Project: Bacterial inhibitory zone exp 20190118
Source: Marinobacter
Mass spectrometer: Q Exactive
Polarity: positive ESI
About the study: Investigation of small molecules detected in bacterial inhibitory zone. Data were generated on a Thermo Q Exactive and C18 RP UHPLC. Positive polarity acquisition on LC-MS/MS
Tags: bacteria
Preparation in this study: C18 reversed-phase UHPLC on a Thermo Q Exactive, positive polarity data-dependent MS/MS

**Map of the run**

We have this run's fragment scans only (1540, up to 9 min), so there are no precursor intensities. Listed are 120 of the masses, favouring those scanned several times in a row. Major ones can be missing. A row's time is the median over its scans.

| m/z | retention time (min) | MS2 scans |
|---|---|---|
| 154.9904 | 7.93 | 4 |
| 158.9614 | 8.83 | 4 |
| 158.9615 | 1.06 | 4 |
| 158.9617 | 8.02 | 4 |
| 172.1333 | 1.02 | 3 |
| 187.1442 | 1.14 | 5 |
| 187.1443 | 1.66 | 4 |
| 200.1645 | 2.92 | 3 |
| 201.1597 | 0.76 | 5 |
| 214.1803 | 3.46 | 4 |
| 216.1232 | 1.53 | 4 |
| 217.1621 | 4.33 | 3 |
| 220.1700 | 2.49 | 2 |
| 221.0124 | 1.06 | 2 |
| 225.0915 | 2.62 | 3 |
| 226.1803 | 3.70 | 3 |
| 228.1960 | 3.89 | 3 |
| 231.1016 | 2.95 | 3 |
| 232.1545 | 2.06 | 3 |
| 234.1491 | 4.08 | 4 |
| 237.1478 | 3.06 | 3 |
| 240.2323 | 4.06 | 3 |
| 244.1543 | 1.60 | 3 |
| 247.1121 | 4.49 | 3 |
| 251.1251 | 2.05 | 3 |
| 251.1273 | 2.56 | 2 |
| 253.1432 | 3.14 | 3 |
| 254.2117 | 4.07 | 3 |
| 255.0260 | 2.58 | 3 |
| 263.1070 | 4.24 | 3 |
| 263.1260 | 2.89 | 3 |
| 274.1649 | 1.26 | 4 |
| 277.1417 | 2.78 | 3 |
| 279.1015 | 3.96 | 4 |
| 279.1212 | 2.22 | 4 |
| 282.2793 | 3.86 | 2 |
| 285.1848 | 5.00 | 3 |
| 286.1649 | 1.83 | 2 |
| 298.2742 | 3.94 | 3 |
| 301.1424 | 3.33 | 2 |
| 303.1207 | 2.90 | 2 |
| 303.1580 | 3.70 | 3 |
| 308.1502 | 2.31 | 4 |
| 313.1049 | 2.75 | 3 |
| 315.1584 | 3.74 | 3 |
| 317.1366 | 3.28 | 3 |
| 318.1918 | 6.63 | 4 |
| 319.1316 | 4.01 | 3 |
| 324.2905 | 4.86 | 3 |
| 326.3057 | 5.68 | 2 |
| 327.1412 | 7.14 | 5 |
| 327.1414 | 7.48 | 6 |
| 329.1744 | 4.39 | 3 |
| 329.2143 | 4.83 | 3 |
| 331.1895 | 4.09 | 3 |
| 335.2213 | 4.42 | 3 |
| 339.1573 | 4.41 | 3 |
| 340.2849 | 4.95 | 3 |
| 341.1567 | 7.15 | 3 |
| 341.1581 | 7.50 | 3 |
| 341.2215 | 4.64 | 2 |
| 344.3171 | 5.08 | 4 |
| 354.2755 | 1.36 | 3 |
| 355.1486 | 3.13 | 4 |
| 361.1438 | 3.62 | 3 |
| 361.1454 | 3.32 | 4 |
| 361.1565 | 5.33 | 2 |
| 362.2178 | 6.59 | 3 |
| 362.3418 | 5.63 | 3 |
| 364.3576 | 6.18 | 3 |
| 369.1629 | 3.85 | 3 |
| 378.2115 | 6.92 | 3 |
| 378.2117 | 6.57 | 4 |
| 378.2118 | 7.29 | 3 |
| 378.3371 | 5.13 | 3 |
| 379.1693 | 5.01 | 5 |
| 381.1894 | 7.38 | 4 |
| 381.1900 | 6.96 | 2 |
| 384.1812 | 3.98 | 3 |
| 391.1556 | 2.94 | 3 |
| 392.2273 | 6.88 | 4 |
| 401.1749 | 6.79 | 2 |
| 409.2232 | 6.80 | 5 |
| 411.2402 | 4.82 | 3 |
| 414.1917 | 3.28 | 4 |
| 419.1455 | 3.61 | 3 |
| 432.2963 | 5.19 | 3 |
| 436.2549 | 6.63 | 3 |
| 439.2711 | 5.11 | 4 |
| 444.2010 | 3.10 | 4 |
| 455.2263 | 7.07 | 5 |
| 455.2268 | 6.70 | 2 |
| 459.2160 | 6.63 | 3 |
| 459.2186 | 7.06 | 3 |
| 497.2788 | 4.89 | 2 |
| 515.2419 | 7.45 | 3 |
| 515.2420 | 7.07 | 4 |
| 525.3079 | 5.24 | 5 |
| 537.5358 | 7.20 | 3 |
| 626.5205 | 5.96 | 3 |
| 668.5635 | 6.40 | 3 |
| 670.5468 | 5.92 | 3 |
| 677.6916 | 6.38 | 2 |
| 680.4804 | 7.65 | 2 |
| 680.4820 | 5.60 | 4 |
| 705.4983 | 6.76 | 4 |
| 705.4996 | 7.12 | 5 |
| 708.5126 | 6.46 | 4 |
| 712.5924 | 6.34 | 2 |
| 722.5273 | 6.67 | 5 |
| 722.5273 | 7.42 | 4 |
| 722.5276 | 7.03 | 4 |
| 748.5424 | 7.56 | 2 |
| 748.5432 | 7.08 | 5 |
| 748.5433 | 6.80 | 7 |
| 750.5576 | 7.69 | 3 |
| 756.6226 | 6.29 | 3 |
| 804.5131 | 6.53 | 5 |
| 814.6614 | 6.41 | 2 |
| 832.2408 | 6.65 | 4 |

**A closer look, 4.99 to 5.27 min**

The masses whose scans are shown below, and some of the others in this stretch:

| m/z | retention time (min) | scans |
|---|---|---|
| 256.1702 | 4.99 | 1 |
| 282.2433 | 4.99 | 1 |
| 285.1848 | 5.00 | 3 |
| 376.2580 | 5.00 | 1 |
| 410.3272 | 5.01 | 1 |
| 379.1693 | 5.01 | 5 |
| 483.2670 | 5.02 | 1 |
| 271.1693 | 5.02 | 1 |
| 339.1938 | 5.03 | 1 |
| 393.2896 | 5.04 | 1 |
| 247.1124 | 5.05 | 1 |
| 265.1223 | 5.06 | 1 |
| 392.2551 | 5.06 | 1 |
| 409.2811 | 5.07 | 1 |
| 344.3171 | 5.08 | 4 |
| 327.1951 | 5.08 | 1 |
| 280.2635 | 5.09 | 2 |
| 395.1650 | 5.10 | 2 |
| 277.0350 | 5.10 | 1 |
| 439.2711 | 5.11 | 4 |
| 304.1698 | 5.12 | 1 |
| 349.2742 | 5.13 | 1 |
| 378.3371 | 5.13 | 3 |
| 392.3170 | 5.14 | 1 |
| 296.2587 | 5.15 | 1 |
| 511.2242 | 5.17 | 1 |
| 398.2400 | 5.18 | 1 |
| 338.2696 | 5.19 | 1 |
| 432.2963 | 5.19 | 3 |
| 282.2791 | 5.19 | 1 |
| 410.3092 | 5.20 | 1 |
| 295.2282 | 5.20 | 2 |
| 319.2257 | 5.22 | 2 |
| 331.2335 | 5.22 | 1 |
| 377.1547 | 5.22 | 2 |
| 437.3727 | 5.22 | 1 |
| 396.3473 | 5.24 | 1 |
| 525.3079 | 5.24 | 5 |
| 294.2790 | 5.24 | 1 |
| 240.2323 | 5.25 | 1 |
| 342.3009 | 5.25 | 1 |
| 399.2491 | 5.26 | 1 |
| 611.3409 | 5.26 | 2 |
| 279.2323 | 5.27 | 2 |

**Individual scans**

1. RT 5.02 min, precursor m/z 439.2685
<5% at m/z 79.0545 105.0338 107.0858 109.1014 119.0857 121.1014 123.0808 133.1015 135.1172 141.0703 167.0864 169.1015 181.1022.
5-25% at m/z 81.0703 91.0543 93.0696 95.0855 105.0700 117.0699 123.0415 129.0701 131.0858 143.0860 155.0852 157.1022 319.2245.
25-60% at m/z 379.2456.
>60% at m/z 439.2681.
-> Mass differences fit C2H4O2 to 379.2456. Fragments with one fitting formula: 169.1015 C13H13+, 157.1022 C12H13+, 143.0860 C11H11+, 141.0703 C11H9+, 135.1172 C10H15+, 133.1015 C10H13+, 131.0858 C10H11+, 129.0701 C10H9+, 121.1014 C9H13+, 119.0857 C9H11+, 117.0699 C9H9+, 109.1014 C8H13+, 107.0858 C8H11+, 105.0700 C8H9+, 95.0855 C7H11+, 91.0543 C7H7+, 81.0703 C6H9+, 79.0545 C6H7+. Possible markers: 91.0543 (benzyl or tropylium). Formula candidates: C24H39O7+, score 0.45. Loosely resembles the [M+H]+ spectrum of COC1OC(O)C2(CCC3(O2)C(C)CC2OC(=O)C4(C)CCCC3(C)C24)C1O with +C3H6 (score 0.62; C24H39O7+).

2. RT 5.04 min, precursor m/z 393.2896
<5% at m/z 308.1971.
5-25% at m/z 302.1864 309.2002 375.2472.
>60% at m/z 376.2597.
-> Ion formula probably C21H37N4O3+.
Structure candidates for C21H33N3O3 [M+NH4]+, most likely first:
- CC(C)(C)C(=O)Nc1cc(NC(=O)C(C)(C)C)cc(NC(=O)C(C)(C)C)c1, p=35%
- N-[3,5-bis(3-methylbutanoylamino)phenyl]-3-methylbutanamide, CC(C)CC(=O)Nc1cc(NC(=O)CC(C)C)cc(NC(=O)CC(C)C)c1, p=18%
- something else, p=47%
Assigned peaks:
- 308.1971 C16H26N3O3+ loss of C5H11N
- 376.2597 C21H34N3O3+ loss of NH3

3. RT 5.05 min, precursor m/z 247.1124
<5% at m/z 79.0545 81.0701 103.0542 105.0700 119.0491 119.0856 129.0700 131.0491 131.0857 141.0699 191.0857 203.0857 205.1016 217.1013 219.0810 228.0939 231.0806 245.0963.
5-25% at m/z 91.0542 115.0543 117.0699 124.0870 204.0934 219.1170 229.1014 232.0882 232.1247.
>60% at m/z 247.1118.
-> Likely formula C18H14O ([M+H]+, ion C18H15O+).
Assigned peaks:
- 79.0545 C6H7+
- 81.0701 C6H9+
- 91.0542 C7H7+
- 103.0542 C8H7+
- 105.0700 C8H9+
- 115.0543 C9H7+
- 117.0699 C9H9+
- 119.0491 C8H7O+
- 129.0700 C10H9+
- 131.0491 C9H7O+
- 131.0857 C10H11+
- 141.0699 C11H9+
- 191.0857 C15H11+ loss of C3H4O
- 203.0857 C16H11+ loss of C2H4O
- 205.1016 C16H13+ loss of C2H2O
- 217.1013 C17H13+ loss of CH2O
- 219.0810 C16H11O+ loss of C2H4
- 219.1170 C17H15+ loss of CO
- 229.1014 C18H13+ loss of H2O
- 231.0806 C17H11O+ loss of CH4
- 247.1118 C18H15O+ precursor

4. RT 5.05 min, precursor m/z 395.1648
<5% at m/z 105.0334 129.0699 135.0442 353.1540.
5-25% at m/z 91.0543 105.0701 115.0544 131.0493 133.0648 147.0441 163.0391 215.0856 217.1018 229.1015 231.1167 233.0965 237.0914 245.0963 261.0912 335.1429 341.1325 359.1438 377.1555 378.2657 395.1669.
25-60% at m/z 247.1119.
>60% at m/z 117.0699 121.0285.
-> Likely calcium adduct ion: CaC15H33NO6S+.

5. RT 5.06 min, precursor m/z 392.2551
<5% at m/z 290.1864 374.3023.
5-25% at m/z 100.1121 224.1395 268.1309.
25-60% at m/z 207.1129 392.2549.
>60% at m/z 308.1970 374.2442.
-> Likely formula C21H33N3O4 ([M+H]+, ion C21H34N3O4+). Likely class: Benzene and substituted derivatives.
Structure candidates for C21H33N3O4 [M+H]+, most likely first:
- CC(C)(C)C(=O)Nc1cc(NC(=O)C(C)(C)C)c(O)c(NC(=O)C(C)(C)C)c1 (in silico), p=4%
- CC(C)CC(=O)Nc1cc(NC(=O)CC(C)C)c(O)c(NC(=O)CC(C)C)c1 (in silico), p=4%
- CCCCC(=O)Nc1cc(NC(=O)CCCC)c(O)c(NC(=O)CCCC)c1 (in silico), p=3%
- something else, p=89%
Assigned peaks:
- 100.1121 C6H14N+
- 207.1129 C11H15N2O2+
- 224.1395 C11H18N3O2+
- 268.1309 C12H18N3O4+
- 290.1864 C16H24N3O2+
- 308.1970 C16H26N3O3+ loss of C5H8O
- 374.2442 C21H32N3O3+ loss of H2O
- 392.2549 C21H34N3O4+ precursor

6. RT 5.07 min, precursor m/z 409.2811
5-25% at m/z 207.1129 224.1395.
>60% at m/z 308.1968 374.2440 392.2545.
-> Appears at about the same time as scan 5, and together they fit one molecule, C21H33N3O4, as [M+H]+ there and [M+NH4]+ here. That would make the ion C21H37N4O4+.
Structure candidates for C21H33N3O4 [M+NH4]+, most likely first:
- CC(C)(C)C(=O)Nc1cc(NC(=O)C(C)(C)C)c(O)c(NC(=O)C(C)(C)C)c1 (in silico), p=17%
- something else, p=83%
Assigned peaks:
- 207.1129 C11H15N2O2+
- 224.1395 C11H18N3O2+
- 308.1968 C16H26N3O3+
- 374.2440 C21H32N3O3+ loss of H2O + NH3
- 392.2545 C21H34N3O4+ loss of NH3

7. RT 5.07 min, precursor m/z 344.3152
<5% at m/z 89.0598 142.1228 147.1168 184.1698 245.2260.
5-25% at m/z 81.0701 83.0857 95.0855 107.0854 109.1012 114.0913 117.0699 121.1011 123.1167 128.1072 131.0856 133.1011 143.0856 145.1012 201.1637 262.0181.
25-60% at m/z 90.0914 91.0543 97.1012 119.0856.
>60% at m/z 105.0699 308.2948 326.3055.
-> Likely formula C20H41NO3 ([M+H]+, ion C20H42NO3+).
Assigned peaks:
- 81.0701 C6H9+
- 83.0857 C6H11+
- 90.0914 C4H12NO+
- 91.0543 C7H7+
- 95.0855 C7H11+
- 97.1012 C7H13+
- 105.0699 C8H9+
- 107.0854 C8H11+
- 109.1012 C8H13+
- 114.0913 C6H12NO+
- 117.0699 C9H9+
- 119.0856 C9H11+
- 121.1011 C9H13+
- 123.1167 C9H15+
- 128.1072 C7H14NO+
- 131.0856 C10H11+
- 133.1011 C10H13+
- 142.1228 C8H16NO+
- 145.1012 C11H13+
- 147.1168 C11H15+
- 184.1698 C11H22NO+
- 245.2260 C18H29+
- 308.2948 C20H38NO+ loss of 2 H2O
- 326.3055 C20H40NO2+ loss of H2O

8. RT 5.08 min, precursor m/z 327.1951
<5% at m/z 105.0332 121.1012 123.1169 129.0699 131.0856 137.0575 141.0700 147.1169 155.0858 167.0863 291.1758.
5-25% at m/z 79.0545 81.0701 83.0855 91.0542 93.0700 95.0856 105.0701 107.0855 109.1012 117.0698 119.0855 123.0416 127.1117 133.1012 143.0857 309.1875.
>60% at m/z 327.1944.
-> Ion formula probably C21H27O3+.
Structure candidates for C21H26O3 [M+H]+, most likely first:
- C#CCC12CCC(=O)C3OC31CCC1C3CCC(=O)C3(C)CCC12, p=6%
- C#CCC12CCC(=O)C(=O)C1CCC1C3CCC(=O)C3(C)CCC12, p=5%
- CC(C=CC1=C(C)CCCC1(C)C)=CC=C1C(=O)OC(=O)C=C1C, p=4%
- something else, p=85%
Assigned peaks:
- 79.0545 C6H7+
- 81.0701 C6H9+
- 83.0855 C6H11+
- 91.0542 C7H7+
- 93.0700 C7H9+
- 95.0856 C7H11+
- 105.0332 C7H5O+
- 105.0701 C8H9+
- 107.0855 C8H11+
- 109.1012 C8H13+
- 117.0698 C9H9+
- 119.0855 C9H11+
- 121.1012 C9H13+
- 123.1169 C9H15+
- 127.1117 C8H15O+
- 129.0699 C10H9+
- 131.0856 C10H11+
- 133.1012 C10H13+
- 141.0700 C11H9+
- 143.0857 C11H11+
- 147.1169 C11H15+
- 155.0858 C12H11+
- 167.0863 C13H11+
- 291.1758 C21H23O+ loss of 2 H2O
- 309.1875 C21H25O2+ loss of H2O
- 327.1944 C21H27O3+ precursor

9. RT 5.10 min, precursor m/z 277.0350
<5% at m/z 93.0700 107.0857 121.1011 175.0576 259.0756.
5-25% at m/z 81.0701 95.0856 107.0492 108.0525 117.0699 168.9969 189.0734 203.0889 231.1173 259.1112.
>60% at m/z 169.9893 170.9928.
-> Fragments with one fitting formula: 117.0699 C9H9+. Formula candidates: C10H13O7S+, score 0.11.

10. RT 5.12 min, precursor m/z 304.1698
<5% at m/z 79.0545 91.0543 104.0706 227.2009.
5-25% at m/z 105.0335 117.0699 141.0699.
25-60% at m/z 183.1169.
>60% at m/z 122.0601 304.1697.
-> Likely formula C21H21NO ([M+H]+, ion C21H22NO+).
Assigned peaks:
- 79.0545 C6H7+
- 91.0543 C7H7+
- 105.0335 C7H5O+
- 117.0699 C9H9+
- 122.0601 C7H8NO+
- 141.0699 C11H9+
- 183.1169 C14H15+
- 304.1697 C21H22NO+ precursor

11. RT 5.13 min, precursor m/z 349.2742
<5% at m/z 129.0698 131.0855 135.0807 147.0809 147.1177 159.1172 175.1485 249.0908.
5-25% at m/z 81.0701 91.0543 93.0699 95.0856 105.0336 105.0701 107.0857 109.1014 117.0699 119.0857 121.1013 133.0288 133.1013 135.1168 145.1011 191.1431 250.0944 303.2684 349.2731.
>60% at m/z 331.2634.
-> Ion formula C22H37O3+; adduct and structure open.
Assigned peaks:
- 81.0701 C6H9+
- 91.0543 C7H7+
- 93.0699 C7H9+
- 95.0856 C7H11+
- 105.0336 C7H5O+
- 105.0701 C8H9+
- 107.0857 C8H11+
- 109.1014 C8H13+
- 117.0699 C9H9+
- 119.0857 C9H11+
- 121.1013 C9H13+
- 129.0698 C10H9+
- 131.0855 C10H11+
- 133.0288 C8H5O2+
- 133.1013 C10H13+
- 135.0807 C9H11O+
- 135.1168 C10H15+
- 145.1011 C11H13+
- 147.0809 C10H11O+
- 147.1177 C11H15+
- 159.1172 C12H15+
- 175.1485 C13H19+
- 191.1431 C13H19O+
- 303.2684 C21H35O+ loss of CH2O2
- 331.2634 C22H35O2+ loss of H2O
- 349.2731 C22H37O3+ precursor

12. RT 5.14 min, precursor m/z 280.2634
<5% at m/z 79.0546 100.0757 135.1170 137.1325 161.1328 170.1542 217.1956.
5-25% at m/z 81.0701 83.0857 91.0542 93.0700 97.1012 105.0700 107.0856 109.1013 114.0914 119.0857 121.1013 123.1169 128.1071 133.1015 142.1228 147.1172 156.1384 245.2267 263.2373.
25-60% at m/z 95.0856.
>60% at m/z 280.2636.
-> Ion formula C18H34NO+; adduct and structure open.
Assigned peaks:
- 79.0546 C6H7+
- 81.0701 C6H9+
- 83.0857 C6H11+
- 91.0542 C7H7+
- 93.0700 C7H9+
- 95.0856 C7H11+
- 97.1012 C7H13+
- 100.0757 C5H10NO+
- 105.0700 C8H9+
- 107.0856 C8H11+
- 109.1013 C8H13+
- 114.0914 C6H12NO+
- 119.0857 C9H11+
- 121.1013 C9H13+
- 123.1169 C9H15+
- 128.1071 C7H14NO+
- 133.1015 C10H13+
- 135.1170 C10H15+
- 137.1325 C10H17+
- 142.1228 C8H16NO+
- 147.1172 C11H15+
- 156.1384 C9H18NO+
- 170.1542 C10H20NO+
- 217.1956 C16H25+
- 245.2267 C18H29+ loss of H2O + NH3
- 263.2373 C18H31O+ loss of NH3
- 280.2636 C18H34NO+ precursor

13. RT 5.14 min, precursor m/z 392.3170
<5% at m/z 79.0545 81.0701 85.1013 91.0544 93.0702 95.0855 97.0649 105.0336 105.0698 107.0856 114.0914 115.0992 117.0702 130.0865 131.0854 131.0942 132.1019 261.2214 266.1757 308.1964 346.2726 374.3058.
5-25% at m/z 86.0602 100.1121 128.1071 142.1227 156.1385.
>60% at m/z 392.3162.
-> Ion formula probably C24H42NO3+.
Assigned peaks:
- 79.0545 C6H7+
- 81.0701 C6H9+
- 85.1013 C6H13+
- 86.0602 C4H8NO+
- 91.0544 C7H7+
- 93.0702 C7H9+
- 95.0855 C7H11+
- 97.0649 C6H9O+
- 100.1121 C6H14N+
- 105.0336 C7H5O+
- 105.0698 C8H9+
- 107.0856 C8H11+
- 114.0914 C6H12NO+
- 117.0702 C9H9+
- 128.1071 C7H14NO+
- 130.0865 C6H12NO2+
- 131.0854 C10H11+
- 132.1019 C6H14NO2+
- 142.1227 C8H16NO+
- 156.1385 C9H18NO+
- 261.2214 C18H29O+
- 266.1757 C15H24NO3+
- 346.2726 C22H36NO2+ loss of C2H6O
- 374.3058 C24H40NO2+ loss of H2O
- 392.3162 C24H42NO3+ precursor

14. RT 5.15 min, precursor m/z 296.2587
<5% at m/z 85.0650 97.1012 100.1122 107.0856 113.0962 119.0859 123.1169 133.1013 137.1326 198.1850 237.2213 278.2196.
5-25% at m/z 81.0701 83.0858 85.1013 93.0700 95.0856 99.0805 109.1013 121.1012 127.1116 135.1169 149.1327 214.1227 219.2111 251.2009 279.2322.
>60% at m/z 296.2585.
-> Ion formula C18H34NO2+; adduct and structure open.
Assigned peaks:
- 81.0701 C6H9+
- 83.0858 C6H11+
- 85.0650 C5H9O+
- 85.1013 C6H13+
- 93.0700 C7H9+
- 95.0856 C7H11+
- 97.1012 C7H13+
- 99.0805 C6H11O+
- 107.0856 C8H11+
- 109.1013 C8H13+
- 113.0962 C7H13O+
- 119.0859 C9H11+
- 121.1012 C9H13+
- 123.1169 C9H15+
- 127.1116 C8H15O+
- 133.1013 C10H13+
- 135.1169 C10H15+
- 137.1326 C10H17+
- 149.1327 C11H17+
- 198.1850 C12H24NO+ loss of C6H10O
- 219.2111 C16H27+ loss of C2H7NO2
- 237.2213 C16H29O+ loss of C2H5NO
- 251.2009 C16H27O2+ loss of C2H7N
- 279.2322 C18H31O2+ loss of NH3
- 296.2585 C18H34NO2+ precursor

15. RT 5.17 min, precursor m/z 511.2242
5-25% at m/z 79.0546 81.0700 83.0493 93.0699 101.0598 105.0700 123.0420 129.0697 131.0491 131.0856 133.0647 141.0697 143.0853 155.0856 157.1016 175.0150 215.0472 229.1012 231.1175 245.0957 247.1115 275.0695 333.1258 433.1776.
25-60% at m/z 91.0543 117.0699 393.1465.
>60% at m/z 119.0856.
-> Ion formula probably C29H36O6P+. This scan alone may not settle the call.
Assigned peaks:
- 79.0546 C6H7+
- 81.0700 C6H9+
- 83.0493 C5H7O+
- 91.0543 C7H7+
- 93.0699 C7H9+
- 101.0598 C5H9O2+
- 105.0700 C8H9+
- 117.0699 C9H9+
- 119.0856 C9H11+
- 129.0697 C10H9+
- 131.0491 C9H7O+
- 131.0856 C10H11+
- 133.0647 C9H9O+
- 141.0697 C11H9+
- 143.0853 C11H11+
- 155.0856 C12H11+
- 157.1016 C12H13+
- 175.0150 C6H8O4P+
- 215.0472 C9H12O4P+
- 229.1012 C18H13+
- 231.1175 C18H15+
- 333.1258 C18H22O4P+
- 433.1776 C23H30O6P+ loss of C6H6

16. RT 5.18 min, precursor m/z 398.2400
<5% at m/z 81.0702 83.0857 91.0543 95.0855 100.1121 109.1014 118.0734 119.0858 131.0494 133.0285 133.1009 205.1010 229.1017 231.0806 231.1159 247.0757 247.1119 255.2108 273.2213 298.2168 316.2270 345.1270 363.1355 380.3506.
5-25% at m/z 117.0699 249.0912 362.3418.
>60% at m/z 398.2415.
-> Likely formula C21H33N3O3 ([M+Na]+, ion C21H33N3NaO3+). This ion alone may not settle the call.
Assigned peaks:
- 81.0702 C6H9+
- 83.0857 C6H11+
- 91.0543 C7H7+
- 95.0855 C7H11+
- 100.1121 C6H14N+
- 109.1014 C8H13+
- 117.0699 C9H9+
- 119.0858 C9H11+
- 131.0494 C9H7O+
- 133.0285 C8H5O2+
- 133.1009 C10H13+
- 205.1010 C16H13+
- 231.1159 C18H15+
- 398.2415 C21H33N3NaO3+ precursor

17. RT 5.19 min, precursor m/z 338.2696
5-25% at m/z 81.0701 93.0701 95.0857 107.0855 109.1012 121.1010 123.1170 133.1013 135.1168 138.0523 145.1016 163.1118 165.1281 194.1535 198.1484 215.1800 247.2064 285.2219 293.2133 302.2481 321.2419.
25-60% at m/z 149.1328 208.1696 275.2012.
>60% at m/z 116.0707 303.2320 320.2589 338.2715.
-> Ion formula C20H36NO3+; adduct and structure open.
Assigned peaks:
- 81.0701 C6H9+
- 93.0701 C7H9+
- 95.0857 C7H11+
- 107.0855 C8H11+
- 109.1012 C8H13+
- 116.0707 C5H10NO2+
- 121.1010 C9H13+
- 123.1170 C9H15+
- 133.1013 C10H13+
- 135.1168 C10H15+
- 145.1016 C11H13+
- 149.1328 C11H17+
- 163.1118 C11H15O+
- 165.1281 C11H17O+
- 194.1535 C12H20NO+
- 198.1484 C11H20NO2+
- 208.1696 C13H22NO+
- 247.2064 C17H27O+ loss of C3H9NO2
- 275.2012 C18H27O2+
- 285.2219 C20H29O+ loss of 2 H2O + NH3
- 293.2133 C18H29O3+ loss of C2H7N
- 302.2481 C20H32NO+ loss of 2 H2O
- 303.2320 C20H31O2+ loss of H2O + NH3
- 320.2589 C20H34NO2+ loss of H2O
- 321.2419 C20H33O3+ loss of NH3
- 338.2715 C20H36NO3+ precursor

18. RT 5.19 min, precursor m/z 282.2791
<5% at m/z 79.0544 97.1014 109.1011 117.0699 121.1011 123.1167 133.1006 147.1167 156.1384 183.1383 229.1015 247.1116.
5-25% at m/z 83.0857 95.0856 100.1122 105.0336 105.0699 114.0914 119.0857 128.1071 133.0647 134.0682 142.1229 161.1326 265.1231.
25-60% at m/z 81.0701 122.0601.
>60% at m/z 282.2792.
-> Likely formula C18H35NO ([M+H]+, ion C18H36NO+).
Assigned peaks:
- 79.0544 C6H7+
- 81.0701 C6H9+
- 83.0857 C6H11+
- 95.0856 C7H11+
- 97.1014 C7H13+
- 100.1122 C6H14N+
- 105.0699 C8H9+
- 109.1011 C8H13+
- 114.0914 C6H12NO+
- 119.0857 C9H11+
- 121.1011 C9H13+
- 123.1167 C9H15+
- 128.1071 C7H14NO+
- 133.1006 C10H13+
- 142.1229 C8H16NO+
- 147.1167 C11H15+
- 156.1384 C9H18NO+
- 282.2792 C18H36NO+ precursor

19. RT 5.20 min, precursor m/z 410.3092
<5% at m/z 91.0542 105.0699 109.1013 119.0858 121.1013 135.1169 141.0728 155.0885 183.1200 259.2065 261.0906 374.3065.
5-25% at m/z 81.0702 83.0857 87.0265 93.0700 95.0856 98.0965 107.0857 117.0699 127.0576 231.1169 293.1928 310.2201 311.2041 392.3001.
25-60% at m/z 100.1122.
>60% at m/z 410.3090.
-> Formula only (level 4): C24H43NO2S, [M+H]+.
Assigned peaks:
- 81.0702 C6H9+
- 83.0857 C6H11+
- 87.0265 C4H7S+
- 91.0542 C7H7+
- 93.0700 C7H9+
- 95.0856 C7H11+
- 98.0965 C6H12N+
- 100.1122 C6H14N+
- 105.0699 C8H9+
- 107.0857 C8H11+
- 109.1013 C8H13+
- 117.0699 C9H9+
- 119.0858 C9H11+
- 121.1013 C9H13+
- 127.0576 C7H11S+
- 135.1169 C10H15+
- 141.0728 C8H13S+
- 155.0885 C9H15S+
- 183.1200 C11H19S+
- 259.2065 C18H27O+
- 293.1928 C18H29OS+
- 310.2201 C18H32NOS+
- 311.2041 C18H31O2S+ loss of C6H13N
- 392.3001 C24H42NOS+ loss of H2O
- 410.3090 C24H44NO2S+ precursor

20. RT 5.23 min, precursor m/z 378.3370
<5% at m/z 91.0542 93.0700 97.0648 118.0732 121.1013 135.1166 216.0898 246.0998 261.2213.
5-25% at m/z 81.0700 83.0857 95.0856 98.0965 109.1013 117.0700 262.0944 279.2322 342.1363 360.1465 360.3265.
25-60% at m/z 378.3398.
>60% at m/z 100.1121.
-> Likely formula C24H43NO2 ([M+H]+, ion C24H44NO2+).
Assigned peaks:
- 81.0700 C6H9+
- 83.0857 C6H11+
- 91.0542 C7H7+
- 93.0700 C7H9+
- 95.0856 C7H11+
- 97.0648 C6H9O+
- 98.0965 C6H12N+
- 100.1121 C6H14N+
- 109.1013 C8H13+
- 117.0700 C9H9+
- 121.1013 C9H13+
- 135.1166 C10H15+
- 261.2213 C18H29O+
- 279.2322 C18H31O2+ loss of C6H13N
- 360.3265 C24H42NO+ loss of H2O
- 378.3398 C24H44NO2+ precursor

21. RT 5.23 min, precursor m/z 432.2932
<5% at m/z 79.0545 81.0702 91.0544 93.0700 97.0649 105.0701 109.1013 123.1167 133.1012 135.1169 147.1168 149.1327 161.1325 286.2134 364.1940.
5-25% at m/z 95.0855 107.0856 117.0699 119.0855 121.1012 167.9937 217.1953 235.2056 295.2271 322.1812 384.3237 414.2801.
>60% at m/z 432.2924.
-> Likely formula C22H38O7 ([M+NH4]+, ion C22H42NO7+). This scan alone may not settle the call.
Assigned peaks:
- 79.0545 C6H7+
- 81.0702 C6H9+
- 91.0544 C7H7+
- 93.0700 C7H9+
- 95.0855 C7H11+
- 97.0649 C6H9O+
- 105.0701 C8H9+
- 107.0856 C8H11+
- 109.1013 C8H13+
- 117.0699 C9H9+
- 119.0855 C9H11+
- 121.1012 C9H13+
- 123.1167 C9H15+
- 133.1012 C10H13+
- 135.1169 C10H15+
- 147.1168 C11H15+
- 149.1327 C11H17+
- 161.1325 C12H17+
- 217.1953 C16H25+
- 235.2056 C16H27O+
- 295.2271 C18H31O3+
- 432.2924 C22H42NO7+ precursor

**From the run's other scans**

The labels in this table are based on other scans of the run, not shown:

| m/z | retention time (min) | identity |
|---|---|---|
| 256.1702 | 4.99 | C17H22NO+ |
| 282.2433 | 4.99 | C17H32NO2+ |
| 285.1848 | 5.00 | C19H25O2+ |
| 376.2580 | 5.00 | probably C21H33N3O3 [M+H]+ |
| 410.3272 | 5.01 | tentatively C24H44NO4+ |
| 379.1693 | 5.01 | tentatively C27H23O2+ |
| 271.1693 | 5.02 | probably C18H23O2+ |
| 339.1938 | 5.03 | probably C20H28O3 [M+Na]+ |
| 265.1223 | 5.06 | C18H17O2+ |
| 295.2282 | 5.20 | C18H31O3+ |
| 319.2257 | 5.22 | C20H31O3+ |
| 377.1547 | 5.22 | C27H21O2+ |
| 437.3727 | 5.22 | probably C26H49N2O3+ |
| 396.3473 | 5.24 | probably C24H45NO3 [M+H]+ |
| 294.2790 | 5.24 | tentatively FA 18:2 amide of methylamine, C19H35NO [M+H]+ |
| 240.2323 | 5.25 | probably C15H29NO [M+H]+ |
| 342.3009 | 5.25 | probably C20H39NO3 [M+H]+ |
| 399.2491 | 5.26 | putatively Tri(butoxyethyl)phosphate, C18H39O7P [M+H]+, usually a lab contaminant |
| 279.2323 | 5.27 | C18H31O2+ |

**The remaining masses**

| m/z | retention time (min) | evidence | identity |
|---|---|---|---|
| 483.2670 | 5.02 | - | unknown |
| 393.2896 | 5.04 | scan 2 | tentatively C21H37N4O3+ |
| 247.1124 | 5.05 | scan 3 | probably C18H14O [M+H]+ |
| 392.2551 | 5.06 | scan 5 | probably C21H33N3O4 [M+H]+ |
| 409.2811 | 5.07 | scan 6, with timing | probably [M+NH4]+ of the molecule that gives 392.2551 (C21H33N3O4) |
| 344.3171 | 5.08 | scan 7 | probably C20H41NO3 [M+H]+ |
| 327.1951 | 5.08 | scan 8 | tentatively C21H27O3+ |
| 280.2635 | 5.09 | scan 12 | C18H34NO+ |
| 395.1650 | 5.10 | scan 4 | probably a calcium adduct ion |
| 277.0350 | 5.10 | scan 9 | unknown |
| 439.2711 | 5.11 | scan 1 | unknown |
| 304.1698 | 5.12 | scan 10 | probably C21H21NO [M+H]+ |
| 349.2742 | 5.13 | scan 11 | C22H37O3+ |
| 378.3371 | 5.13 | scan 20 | probably C24H43NO2 [M+H]+ |
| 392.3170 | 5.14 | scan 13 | tentatively C24H42NO3+ |
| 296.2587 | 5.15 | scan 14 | C18H34NO2+ |
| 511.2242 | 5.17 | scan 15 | tentatively C29H36O6P+ |
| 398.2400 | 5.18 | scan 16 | probably C21H33N3O3 [M+Na]+ |
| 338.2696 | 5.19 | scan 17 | C20H36NO3+ |
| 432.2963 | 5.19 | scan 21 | probably C22H38O7 [M+NH4]+ |
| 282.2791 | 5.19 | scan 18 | probably C18H35NO [M+H]+ |
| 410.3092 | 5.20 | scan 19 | probably C24H43NO2S [M+H]+ |
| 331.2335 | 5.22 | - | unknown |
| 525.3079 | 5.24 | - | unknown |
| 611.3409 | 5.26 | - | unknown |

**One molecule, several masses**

- At 5.06 min, 2 masses probably come from one molecule, C21H33N3O4: 392.2551 [M+H]+ and 409.2811 [M+NH4]+.